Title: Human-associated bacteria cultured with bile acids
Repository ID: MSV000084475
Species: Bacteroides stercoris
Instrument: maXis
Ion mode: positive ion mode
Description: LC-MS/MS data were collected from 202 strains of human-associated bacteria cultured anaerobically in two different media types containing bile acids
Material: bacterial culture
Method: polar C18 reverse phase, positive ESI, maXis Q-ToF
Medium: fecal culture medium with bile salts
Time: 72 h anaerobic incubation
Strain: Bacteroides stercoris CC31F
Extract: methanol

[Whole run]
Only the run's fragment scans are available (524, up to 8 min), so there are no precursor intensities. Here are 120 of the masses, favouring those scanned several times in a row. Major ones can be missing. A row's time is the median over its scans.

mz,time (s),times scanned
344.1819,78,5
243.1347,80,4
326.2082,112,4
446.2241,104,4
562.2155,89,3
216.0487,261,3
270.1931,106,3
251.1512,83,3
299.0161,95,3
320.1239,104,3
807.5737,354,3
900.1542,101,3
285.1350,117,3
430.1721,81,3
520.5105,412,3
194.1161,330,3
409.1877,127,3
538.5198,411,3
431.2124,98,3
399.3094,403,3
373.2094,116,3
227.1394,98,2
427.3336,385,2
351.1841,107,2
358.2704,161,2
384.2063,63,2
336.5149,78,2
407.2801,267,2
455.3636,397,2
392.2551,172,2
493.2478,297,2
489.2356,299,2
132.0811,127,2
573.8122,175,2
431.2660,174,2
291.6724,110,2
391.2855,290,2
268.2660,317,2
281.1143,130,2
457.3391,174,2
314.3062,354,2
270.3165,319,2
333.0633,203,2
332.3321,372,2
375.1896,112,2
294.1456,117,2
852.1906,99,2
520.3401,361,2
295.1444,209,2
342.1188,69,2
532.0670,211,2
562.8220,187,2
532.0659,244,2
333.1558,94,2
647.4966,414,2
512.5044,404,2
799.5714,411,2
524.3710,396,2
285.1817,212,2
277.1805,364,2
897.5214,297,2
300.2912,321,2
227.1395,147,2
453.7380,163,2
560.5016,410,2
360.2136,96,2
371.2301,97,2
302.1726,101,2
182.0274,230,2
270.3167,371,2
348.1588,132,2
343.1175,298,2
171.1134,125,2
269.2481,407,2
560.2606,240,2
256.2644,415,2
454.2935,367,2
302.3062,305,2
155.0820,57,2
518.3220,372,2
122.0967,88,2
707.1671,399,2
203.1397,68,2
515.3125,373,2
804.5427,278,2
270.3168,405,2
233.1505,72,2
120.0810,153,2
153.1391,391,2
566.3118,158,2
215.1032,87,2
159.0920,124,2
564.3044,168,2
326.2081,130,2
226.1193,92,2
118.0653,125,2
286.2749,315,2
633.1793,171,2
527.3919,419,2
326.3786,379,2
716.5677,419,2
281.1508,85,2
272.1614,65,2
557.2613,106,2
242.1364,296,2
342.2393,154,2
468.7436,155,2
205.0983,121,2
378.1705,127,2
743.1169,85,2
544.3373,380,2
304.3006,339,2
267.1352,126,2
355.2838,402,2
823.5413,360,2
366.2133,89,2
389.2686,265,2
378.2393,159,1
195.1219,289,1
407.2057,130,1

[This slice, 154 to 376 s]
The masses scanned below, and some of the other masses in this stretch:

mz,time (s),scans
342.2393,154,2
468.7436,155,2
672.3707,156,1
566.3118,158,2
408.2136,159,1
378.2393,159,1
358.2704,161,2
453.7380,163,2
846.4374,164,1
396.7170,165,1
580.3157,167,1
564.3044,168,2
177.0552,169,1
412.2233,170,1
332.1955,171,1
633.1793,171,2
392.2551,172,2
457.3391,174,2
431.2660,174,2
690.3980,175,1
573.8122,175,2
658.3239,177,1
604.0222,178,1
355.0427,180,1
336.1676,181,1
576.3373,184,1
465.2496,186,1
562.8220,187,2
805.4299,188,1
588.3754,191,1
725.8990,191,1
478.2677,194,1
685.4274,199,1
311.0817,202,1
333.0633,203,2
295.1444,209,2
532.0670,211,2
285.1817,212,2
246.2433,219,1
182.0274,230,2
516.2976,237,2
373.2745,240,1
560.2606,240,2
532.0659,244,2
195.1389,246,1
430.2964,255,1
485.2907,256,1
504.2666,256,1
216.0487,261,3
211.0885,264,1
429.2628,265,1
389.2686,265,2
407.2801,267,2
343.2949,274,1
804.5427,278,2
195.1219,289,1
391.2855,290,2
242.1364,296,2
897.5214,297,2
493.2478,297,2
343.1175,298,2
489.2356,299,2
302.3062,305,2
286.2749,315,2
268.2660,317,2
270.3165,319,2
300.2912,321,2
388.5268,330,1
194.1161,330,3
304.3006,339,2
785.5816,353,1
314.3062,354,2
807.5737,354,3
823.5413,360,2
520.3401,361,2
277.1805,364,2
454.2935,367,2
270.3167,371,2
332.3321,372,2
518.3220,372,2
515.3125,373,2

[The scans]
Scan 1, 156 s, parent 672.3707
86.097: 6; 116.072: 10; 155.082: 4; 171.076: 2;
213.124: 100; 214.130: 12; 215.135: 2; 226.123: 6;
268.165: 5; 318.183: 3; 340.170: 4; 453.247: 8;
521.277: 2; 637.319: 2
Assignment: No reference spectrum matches. Formula: undetermined. By mass alone: 116.072 C5H10NO2+, 86.097 C5H12N+.

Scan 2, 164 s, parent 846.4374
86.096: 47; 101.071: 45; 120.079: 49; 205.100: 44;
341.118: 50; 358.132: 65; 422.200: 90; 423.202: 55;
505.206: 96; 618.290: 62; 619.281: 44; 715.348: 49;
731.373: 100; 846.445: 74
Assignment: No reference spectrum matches. Formula: undetermined. By mass alone: 101.071 C4H9N2O+, 86.096 C5H12N+. Often a marker: 86.096 (leucine or isoleucine immonium); isomers are possible.

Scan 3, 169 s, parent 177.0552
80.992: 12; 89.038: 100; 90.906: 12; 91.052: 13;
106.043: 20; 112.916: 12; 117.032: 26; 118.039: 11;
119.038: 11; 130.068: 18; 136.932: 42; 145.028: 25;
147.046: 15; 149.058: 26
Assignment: Ion C10H9O3+, likely [M+H]+ of C10H8O3; structure open.

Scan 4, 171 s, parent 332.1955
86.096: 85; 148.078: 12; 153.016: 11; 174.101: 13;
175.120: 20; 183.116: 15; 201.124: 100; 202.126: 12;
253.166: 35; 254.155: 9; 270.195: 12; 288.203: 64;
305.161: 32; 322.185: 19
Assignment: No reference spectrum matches. Formula: undetermined. By mass alone: 86.096 C5H12N+. Often a marker: 86.096 (leucine or isoleucine immonium); isomers are possible.

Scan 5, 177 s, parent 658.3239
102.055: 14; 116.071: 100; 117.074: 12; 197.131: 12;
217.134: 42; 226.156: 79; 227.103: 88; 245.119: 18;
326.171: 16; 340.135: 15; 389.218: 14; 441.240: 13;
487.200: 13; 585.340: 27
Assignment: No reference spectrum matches. Formula: undetermined. By mass alone: 116.071 C5H10NO2+, 102.055 C4H8NO2+.

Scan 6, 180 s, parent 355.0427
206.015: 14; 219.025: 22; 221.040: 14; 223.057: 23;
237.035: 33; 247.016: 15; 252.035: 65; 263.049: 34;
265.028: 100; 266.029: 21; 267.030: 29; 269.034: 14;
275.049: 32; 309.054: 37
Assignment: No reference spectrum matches. Formula: undetermined.

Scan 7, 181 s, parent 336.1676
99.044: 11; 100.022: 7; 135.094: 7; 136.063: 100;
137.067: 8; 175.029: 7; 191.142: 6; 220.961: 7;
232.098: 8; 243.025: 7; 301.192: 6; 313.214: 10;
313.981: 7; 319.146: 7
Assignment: Ion C15H22N5O4+, likely [M+H]+ of C15H21N5O4; structure open. Estimated probability 0.84. Likely class: Purine nucleosides.
Fragment ions: 99.044: C5H7O2+; 136.063: C5H6N5+; 232.098: C13H14NO3+

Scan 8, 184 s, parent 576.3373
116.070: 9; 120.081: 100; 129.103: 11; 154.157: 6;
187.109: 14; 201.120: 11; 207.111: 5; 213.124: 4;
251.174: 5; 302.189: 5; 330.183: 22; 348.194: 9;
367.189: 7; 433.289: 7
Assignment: Ion formula probably C29H46N5O7+. A better scan would help confirm this. Estimated probability 0.76.
Fragment ions: 116.070: C5H10NO2+; 120.081: C8H10N+; 129.103: C6H13N2O+; 187.109: C8H15N2O3+; 213.124: C10H17N2O3+; 302.189: C22H24N+; 330.183: C18H24N3O3+; 433.289: C21H41N2O7+

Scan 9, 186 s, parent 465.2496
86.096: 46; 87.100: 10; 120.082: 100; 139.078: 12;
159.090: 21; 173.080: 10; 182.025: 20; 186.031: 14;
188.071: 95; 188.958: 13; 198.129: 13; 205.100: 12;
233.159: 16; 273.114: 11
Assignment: Ion formula probably C26H33N4O4+. Estimated probability 0.86.
Fragment ions: 86.096: C5H12N+; 188.071: C11H10NO2+; 198.129: C14H16N+

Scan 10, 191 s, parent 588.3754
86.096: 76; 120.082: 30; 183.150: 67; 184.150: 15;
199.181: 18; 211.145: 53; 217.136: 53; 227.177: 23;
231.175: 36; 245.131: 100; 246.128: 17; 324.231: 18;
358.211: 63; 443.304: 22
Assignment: Ion formula probably C31H50N5O6+. A better scan would help confirm this. Estimated probability 0.86.
Possible structures for C31H49N5O6 [M+H]+ (probability): 8% CCC(C)C(NC(=O)C(NC(=O)C1CCCN1C(=O)C(N)Cc1ccccc1)C(C)CC)C(=O)NC(C(=O)O)C(C)C; 7% CCC(C)C(NC(=O)C1CCCN1C(=O)C(N)Cc1ccccc1)C(=O)NC(CC(C)C)C(=O)NC(C(=O)O)C(C)C; 3% CCC(C)C(NC(=O)C1CCCN1C(=O)C(N)Cc1ccccc1)C(=O)NC(C(=O)NC(CC(C)C)C(=O)O)C(C)C (in silico); 82% not listed
Fragment ions: 86.096: C5H12N+; 183.150: C10H19N2O+; 199.181: C11H23N2O+; 211.145: C11H19N2O2+; 227.177: C12H23N2O2+; 231.175: C16H23O+; 246.128: C18H16N+

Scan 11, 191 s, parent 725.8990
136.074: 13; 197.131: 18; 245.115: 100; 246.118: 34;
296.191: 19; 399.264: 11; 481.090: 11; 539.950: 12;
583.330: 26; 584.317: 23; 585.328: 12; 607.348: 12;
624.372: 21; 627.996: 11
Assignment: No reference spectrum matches. Formula: undetermined.

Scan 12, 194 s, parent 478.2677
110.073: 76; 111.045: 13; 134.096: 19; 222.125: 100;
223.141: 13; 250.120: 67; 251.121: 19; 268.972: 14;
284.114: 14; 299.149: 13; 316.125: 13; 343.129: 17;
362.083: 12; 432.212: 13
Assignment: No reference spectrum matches. Formula: undetermined. By mass alone: 134.096 C9H12N+, 111.045 C6H7O2+.

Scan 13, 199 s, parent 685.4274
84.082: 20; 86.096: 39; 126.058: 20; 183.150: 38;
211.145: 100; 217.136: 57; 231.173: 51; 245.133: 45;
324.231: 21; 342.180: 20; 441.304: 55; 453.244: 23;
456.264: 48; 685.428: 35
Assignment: Ion formula probably C36H57N6O7+. Estimated probability 0.60.
Possible structures for C36H56N6O7 [M+H]+ (probability): 34% CCC(C)C(NC(=O)C(NC(=O)C1CCCN1C(=O)C(Cc1ccccc1)NC(=O)C1CCCN1)C(C)CC)C(=O)NC(C(=O)O)C(C)C; 3% CCC(C)C(N)C(=O)N1CCCC1C(=O)NC(Cc1ccccc1)C(=O)N1CCCC1C(=O)NC(CC(C)C)C(=O)NC(C(=O)O)C(C)C (in silico); 63% not listed
Fragment ions: 86.096: C5H12N+; 183.150: C10H19N2O+; 211.145: C11H19N2O2+; 231.173: C14H21N3+•; 245.133: C19H17+; 441.304: C17H41N6O7+; 453.244: C20H33N6O6+; 456.264: C24H34N5O4+; 685.428: precursor

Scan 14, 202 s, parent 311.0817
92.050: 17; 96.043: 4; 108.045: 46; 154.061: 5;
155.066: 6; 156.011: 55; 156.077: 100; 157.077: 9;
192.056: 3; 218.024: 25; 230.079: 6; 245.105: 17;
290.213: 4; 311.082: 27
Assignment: [M+H]+ of Sulfadimethoxine (C12H14N4O4S); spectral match. COc1cc(NS(=O)(=O)c2ccc(N)cc2)nc(OC)n1 The spectrum does not separate it from Sulfadoxine (COc1ncnc(NS(=O)(=O)c2ccc(N)cc2)c1OC).
Fragment ions: 92.050: C6H6N+; 108.045: C6H6NO+; 154.061: C6H8N3O2+; 156.011: C6H6NO2S+; 156.077: C6H10N3O2+; 218.024: C6H8N3O4S+; 245.105: C12H13N4O2+; 311.082: precursor

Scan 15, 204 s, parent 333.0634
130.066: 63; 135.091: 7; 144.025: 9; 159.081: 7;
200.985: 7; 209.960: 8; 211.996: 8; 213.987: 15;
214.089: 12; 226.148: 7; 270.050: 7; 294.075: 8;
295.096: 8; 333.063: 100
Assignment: Comes out with scan 14, and together they fit one molecule, C12H14N4O4S, as [M+H]+ there and [M+Na]+ here. Without that clue: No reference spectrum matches. Formula: undetermined. By mass alone: 135.091 C8H11N2+, 130.066 C9H8N+. Often a marker: 130.066 (indole methylene); isomers are possible.

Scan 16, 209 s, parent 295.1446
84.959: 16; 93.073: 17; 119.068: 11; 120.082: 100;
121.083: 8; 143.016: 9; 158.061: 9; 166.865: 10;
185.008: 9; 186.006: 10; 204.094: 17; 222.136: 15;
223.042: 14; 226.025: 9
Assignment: Ion C18H19N2O2+, likely [M+H]+ of C18H18N2O2; structure open. Much of the strong signal is not assigned to this ion.

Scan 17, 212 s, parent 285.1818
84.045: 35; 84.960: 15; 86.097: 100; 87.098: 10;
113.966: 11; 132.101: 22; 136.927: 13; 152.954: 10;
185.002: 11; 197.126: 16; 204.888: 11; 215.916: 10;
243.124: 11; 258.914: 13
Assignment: Ion formula probably C14H25N2O4+.

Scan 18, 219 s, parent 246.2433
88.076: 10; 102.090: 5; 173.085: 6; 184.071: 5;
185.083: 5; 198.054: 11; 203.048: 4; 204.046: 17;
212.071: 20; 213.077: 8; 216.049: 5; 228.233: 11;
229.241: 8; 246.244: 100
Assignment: Ion formula probably C14H32NO2+.

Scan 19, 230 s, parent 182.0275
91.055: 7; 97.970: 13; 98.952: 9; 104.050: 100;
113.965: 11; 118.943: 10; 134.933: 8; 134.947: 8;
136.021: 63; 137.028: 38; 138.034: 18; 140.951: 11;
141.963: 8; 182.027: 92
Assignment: Ion C8H8NO2S+, likely [M+H]+ of C8H7NO2S; structure open. Estimated probability 0.88.
Possible structures for C8H7NO2S [M+H]+ (probability): 5% 2H-thieno[3,2-b]pyridine-4-carboxylic acid, O=C(O)N1C=CC=C2SCC=C21; 4% [1,3]thiazolo[3,2-a]pyridine-8a-carboxylic acid, O=C(O)C12C=CC=CN1C=CS2; 4% 2-methyl-2H-thieno[3,2-b]pyrrole-5-carboxylic acid, CC1C=C2N=C(C(=O)O)C=C2S1; 4% 3-pyridin-3-yl-2-sulfanylprop-2-enoic acid, O=C(O)C(S)=Cc1cccnc1; 83% not listed
Fragment ions: 91.055: C7H7+; 97.970: C3NOS+; 104.050: C7H6N+; 113.965: C3NO2S+; 136.021: C7H6NS+; 182.027: precursor

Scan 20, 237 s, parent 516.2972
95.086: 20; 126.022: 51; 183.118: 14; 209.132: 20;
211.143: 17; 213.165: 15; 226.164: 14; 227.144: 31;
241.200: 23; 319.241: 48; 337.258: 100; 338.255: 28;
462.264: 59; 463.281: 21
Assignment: [M+H]+ of C26H45NO7S; probably Taurocholic acid, CC(CCC(=O)NCCS(=O)(=O)O)C1CCC2C3C(O)CC4CC(O)CCC4(C)C3CC(O)C12C or a near isomer. Estimated probability 0.76.
Fragment ions: 95.086: C7H11+; 126.022: C2H8NO3S+; 183.118: C14H15+; 209.132: C16H17+; 213.165: C16H21+; 226.164: C13H24NS+; 227.144: C16H19O+; 241.200: C15H29S+; 319.241: C24H31+; 338.255: C16H36NO6+

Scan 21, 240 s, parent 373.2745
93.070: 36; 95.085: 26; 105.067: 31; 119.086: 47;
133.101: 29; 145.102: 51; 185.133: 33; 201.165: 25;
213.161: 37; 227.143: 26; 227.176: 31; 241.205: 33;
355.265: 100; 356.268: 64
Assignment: [M+H-2H2O]+ of C24H40O5: cholic acid, CC(CCC(=O)O)C1CCC2C3C(O)CC4CC(O)CCC4(C)C3CC(O)C12C, or an isomer much like it.

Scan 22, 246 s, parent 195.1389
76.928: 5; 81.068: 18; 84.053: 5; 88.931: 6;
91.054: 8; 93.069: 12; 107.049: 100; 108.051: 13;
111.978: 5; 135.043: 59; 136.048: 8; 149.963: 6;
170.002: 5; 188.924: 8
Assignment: Ion C12H19O2+, likely [M+H]+ of C12H18O2; structure open.

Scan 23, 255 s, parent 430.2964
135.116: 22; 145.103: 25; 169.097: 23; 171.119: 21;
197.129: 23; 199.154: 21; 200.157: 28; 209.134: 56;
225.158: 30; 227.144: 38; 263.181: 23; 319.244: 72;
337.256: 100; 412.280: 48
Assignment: Ion formula C26H40NO4+; adduct and structure open.

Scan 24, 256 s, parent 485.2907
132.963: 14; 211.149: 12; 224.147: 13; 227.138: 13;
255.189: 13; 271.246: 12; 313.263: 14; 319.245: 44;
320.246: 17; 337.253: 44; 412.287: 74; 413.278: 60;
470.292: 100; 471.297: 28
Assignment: Ion formula probably C27H42NaO6+. A better scan would help confirm this. Much of the strong signal is not assigned to this ion.

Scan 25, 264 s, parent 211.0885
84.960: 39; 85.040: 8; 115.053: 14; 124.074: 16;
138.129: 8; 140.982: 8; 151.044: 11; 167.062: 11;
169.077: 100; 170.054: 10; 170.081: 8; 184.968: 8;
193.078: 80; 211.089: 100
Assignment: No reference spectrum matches. Formula: undetermined. Neutral losses: H2O to 193.078. By mass alone: 85.040 C3H5N2O+.

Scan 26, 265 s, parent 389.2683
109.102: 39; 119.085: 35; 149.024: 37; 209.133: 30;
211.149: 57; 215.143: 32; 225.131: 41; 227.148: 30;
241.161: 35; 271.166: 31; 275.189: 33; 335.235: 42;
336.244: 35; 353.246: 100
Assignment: Ion formula C24H37O4+; adduct and structure open. Much of the strong signal is not assigned to this ion.

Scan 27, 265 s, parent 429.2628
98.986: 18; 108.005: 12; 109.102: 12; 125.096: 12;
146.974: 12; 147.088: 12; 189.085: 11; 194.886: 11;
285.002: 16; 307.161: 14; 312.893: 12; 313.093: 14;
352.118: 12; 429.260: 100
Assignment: Ion formula probably C24H38NaO5+. A better scan would help confirm this. Much of the strong signal is not assigned to this ion.

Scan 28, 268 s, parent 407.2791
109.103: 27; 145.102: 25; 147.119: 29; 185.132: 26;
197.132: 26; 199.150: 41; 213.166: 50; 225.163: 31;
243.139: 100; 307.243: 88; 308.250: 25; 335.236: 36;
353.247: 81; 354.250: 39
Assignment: Ion formula C24H39O5+; adduct and structure open. A better scan would help confirm this.

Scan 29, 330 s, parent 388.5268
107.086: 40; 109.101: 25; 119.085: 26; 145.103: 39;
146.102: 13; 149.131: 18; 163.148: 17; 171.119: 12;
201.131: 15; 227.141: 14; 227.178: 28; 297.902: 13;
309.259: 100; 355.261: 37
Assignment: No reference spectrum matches. Formula: undetermined. By mass alone: 163.148 C12H19+, 119.085 C9H11+, 109.101 C8H13+, 107.086 C8H11+.

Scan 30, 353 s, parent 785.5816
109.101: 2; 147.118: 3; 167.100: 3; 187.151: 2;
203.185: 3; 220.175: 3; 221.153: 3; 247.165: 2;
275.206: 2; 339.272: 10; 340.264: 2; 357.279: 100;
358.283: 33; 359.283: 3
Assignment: Ion formula probably C48H79O8+. What was isolated is the M+2 isotope of that ion. Estimated probability 0.53.

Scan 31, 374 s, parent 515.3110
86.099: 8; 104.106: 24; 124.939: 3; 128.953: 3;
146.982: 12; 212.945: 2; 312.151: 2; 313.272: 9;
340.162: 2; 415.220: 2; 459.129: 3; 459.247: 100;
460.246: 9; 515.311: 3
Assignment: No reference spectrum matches. Formula: undetermined. Neutral losses: C4H8 to 459.247. By mass alone: 104.106 C5H14NO+. Often a marker: 104.106 (choline); isomers are possible.

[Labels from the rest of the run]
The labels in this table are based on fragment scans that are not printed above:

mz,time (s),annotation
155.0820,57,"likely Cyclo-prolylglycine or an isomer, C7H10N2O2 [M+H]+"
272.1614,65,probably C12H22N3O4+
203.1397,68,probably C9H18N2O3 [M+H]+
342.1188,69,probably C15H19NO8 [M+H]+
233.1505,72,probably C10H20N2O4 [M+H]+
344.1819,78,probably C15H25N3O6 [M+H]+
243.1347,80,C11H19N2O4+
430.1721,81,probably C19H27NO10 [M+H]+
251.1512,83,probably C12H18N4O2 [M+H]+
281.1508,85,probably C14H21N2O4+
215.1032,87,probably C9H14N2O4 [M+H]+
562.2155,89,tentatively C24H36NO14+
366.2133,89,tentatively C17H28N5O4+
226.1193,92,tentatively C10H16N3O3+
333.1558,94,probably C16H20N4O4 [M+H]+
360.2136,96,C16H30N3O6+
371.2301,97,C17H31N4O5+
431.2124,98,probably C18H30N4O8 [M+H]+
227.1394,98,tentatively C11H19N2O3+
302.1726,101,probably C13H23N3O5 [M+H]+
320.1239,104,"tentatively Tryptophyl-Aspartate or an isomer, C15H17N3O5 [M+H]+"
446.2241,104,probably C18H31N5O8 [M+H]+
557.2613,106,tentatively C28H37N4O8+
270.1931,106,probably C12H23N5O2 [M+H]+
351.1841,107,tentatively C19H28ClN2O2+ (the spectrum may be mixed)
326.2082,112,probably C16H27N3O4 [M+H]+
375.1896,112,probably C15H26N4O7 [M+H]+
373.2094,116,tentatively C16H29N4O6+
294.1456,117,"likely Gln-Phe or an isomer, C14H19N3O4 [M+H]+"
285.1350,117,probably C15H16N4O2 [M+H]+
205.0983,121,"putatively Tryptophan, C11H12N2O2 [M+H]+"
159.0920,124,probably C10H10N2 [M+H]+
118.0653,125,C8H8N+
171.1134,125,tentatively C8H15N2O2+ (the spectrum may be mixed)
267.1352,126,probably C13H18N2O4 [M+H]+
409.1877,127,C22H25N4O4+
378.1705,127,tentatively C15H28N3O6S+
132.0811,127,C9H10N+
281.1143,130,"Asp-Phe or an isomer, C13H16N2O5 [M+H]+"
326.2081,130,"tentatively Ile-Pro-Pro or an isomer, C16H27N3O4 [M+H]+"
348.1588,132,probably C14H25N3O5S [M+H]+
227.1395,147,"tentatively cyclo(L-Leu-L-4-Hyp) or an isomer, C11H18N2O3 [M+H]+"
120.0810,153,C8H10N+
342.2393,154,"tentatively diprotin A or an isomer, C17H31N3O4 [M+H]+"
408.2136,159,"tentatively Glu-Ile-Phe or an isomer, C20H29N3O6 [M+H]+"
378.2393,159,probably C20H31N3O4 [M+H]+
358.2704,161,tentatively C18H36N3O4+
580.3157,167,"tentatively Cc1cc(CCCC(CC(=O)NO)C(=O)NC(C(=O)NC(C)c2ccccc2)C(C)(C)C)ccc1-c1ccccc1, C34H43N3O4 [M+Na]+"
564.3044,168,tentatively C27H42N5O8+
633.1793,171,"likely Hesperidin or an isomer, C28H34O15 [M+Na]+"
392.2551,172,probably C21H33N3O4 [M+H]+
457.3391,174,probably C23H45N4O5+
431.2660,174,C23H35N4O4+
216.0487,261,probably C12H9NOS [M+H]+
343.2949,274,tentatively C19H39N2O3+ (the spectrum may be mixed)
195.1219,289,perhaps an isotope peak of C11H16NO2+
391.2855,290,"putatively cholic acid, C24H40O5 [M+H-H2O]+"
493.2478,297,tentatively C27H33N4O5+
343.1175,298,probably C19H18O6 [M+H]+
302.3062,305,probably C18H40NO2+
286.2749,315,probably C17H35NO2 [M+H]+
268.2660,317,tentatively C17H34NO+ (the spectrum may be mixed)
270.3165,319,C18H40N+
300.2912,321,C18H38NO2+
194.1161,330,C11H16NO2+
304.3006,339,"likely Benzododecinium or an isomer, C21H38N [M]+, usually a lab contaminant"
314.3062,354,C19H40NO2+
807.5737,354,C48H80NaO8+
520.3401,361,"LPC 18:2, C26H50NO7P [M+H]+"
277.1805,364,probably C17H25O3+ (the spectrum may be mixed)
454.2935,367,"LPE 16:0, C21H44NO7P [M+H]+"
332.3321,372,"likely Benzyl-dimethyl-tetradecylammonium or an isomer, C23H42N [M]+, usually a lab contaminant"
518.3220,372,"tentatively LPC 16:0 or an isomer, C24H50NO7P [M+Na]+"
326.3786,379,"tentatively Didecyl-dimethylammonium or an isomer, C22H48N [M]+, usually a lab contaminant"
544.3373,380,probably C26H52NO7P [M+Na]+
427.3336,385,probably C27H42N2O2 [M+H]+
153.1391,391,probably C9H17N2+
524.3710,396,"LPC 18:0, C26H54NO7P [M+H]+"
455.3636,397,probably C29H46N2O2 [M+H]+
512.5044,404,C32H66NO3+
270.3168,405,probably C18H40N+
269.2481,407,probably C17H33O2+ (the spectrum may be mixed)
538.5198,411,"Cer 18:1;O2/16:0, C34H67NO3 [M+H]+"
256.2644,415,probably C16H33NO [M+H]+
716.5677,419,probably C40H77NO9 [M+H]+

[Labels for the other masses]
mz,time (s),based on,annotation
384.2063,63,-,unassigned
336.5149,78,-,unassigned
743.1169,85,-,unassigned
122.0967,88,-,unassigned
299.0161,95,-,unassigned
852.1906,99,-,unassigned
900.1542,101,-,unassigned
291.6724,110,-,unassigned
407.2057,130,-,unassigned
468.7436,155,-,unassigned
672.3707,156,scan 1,unassigned
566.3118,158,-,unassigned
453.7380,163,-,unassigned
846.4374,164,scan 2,unassigned
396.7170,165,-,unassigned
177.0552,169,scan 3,probably C10H8O3 [M+H]+
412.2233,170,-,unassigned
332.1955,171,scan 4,unassigned
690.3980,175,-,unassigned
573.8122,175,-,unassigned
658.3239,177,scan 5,unassigned
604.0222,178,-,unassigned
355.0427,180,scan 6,unassigned
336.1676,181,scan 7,probably C15H21N5O4 [M+H]+
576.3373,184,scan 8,tentatively C29H46N5O7+
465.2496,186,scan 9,tentatively C26H33N4O4+
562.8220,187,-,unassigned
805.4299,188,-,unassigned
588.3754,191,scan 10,tentatively C31H50N5O6+
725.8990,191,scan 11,unassigned
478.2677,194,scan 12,unassigned
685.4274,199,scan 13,tentatively C36H57N6O7+
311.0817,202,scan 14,"putatively Sulfadimethoxine or an isomer, C12H14N4O4S [M+H]+, often an added standard"
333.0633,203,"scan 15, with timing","probably [M+Na]+ of the molecule that gives 311.0817 (putatively Sulfadimethoxine or an isomer), often an added standard"
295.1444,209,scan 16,probably C18H18N2O2 [M+H]+ (the spectrum may be mixed)
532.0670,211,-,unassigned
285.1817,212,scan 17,tentatively C14H25N2O4+
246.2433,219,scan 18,tentatively C14H32NO2+
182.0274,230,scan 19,probably C8H7NO2S [M+H]+
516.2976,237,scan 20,"likely Taurocholic acid or an isomer, C26H45NO7S [M+H]+"
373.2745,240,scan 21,"likely cholic acid or an isomer, C24H40O5 [M+H-2H2O]+"
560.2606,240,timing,probably [M+2Na-H]+ of the molecule that gives 516.2976 (likely Taurocholic acid or an isomer)
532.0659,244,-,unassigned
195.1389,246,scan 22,probably C12H18O2 [M+H]+
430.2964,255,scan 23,probably C26H40NO4+
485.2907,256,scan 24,tentatively C27H42NaO6+ (the spectrum may be mixed)
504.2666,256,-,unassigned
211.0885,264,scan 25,unassigned
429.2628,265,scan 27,tentatively C24H38NaO5+ (the spectrum may be mixed)
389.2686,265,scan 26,probably C24H37O4+ (the spectrum may be mixed)
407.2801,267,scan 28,probably C24H39O5+
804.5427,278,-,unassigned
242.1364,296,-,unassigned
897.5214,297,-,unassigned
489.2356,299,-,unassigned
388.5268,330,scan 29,unassigned
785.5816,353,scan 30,perhaps an isotope peak of C48H79O8+
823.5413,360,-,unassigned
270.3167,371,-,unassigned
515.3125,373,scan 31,unassigned
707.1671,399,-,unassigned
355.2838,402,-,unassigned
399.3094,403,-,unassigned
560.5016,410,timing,probably [M+Na]+ of the molecule that gives 538.5198 (Cer 18:1;O2/16:0)
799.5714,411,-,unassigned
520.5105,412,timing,probably [M+H-H2O]+ of the molecule that gives 538.5198 (Cer 18:1;O2/16:0)
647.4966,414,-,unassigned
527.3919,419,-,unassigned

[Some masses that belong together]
- At 202 s, 2 masses probably come from one molecule, putatively Sulfadimethoxine or an isomer (C12H14N4O4S), often an added standard: 311.0817 [M+H]+ and 333.0633 [M+Na]+.
- At 237 s, 2 masses probably come from one molecule, likely Taurocholic acid or an isomer (C26H45NO7S): 516.2976 [M+H]+ and 560.2606 [M+2Na-H]+.
- At 411 s, 3 masses probably come from one molecule, Cer 18:1;O2/16:0 (C34H67NO3): 538.5198 [M+H]+, 560.5016 [M+Na]+ and 520.5105 [M+H-H2O]+.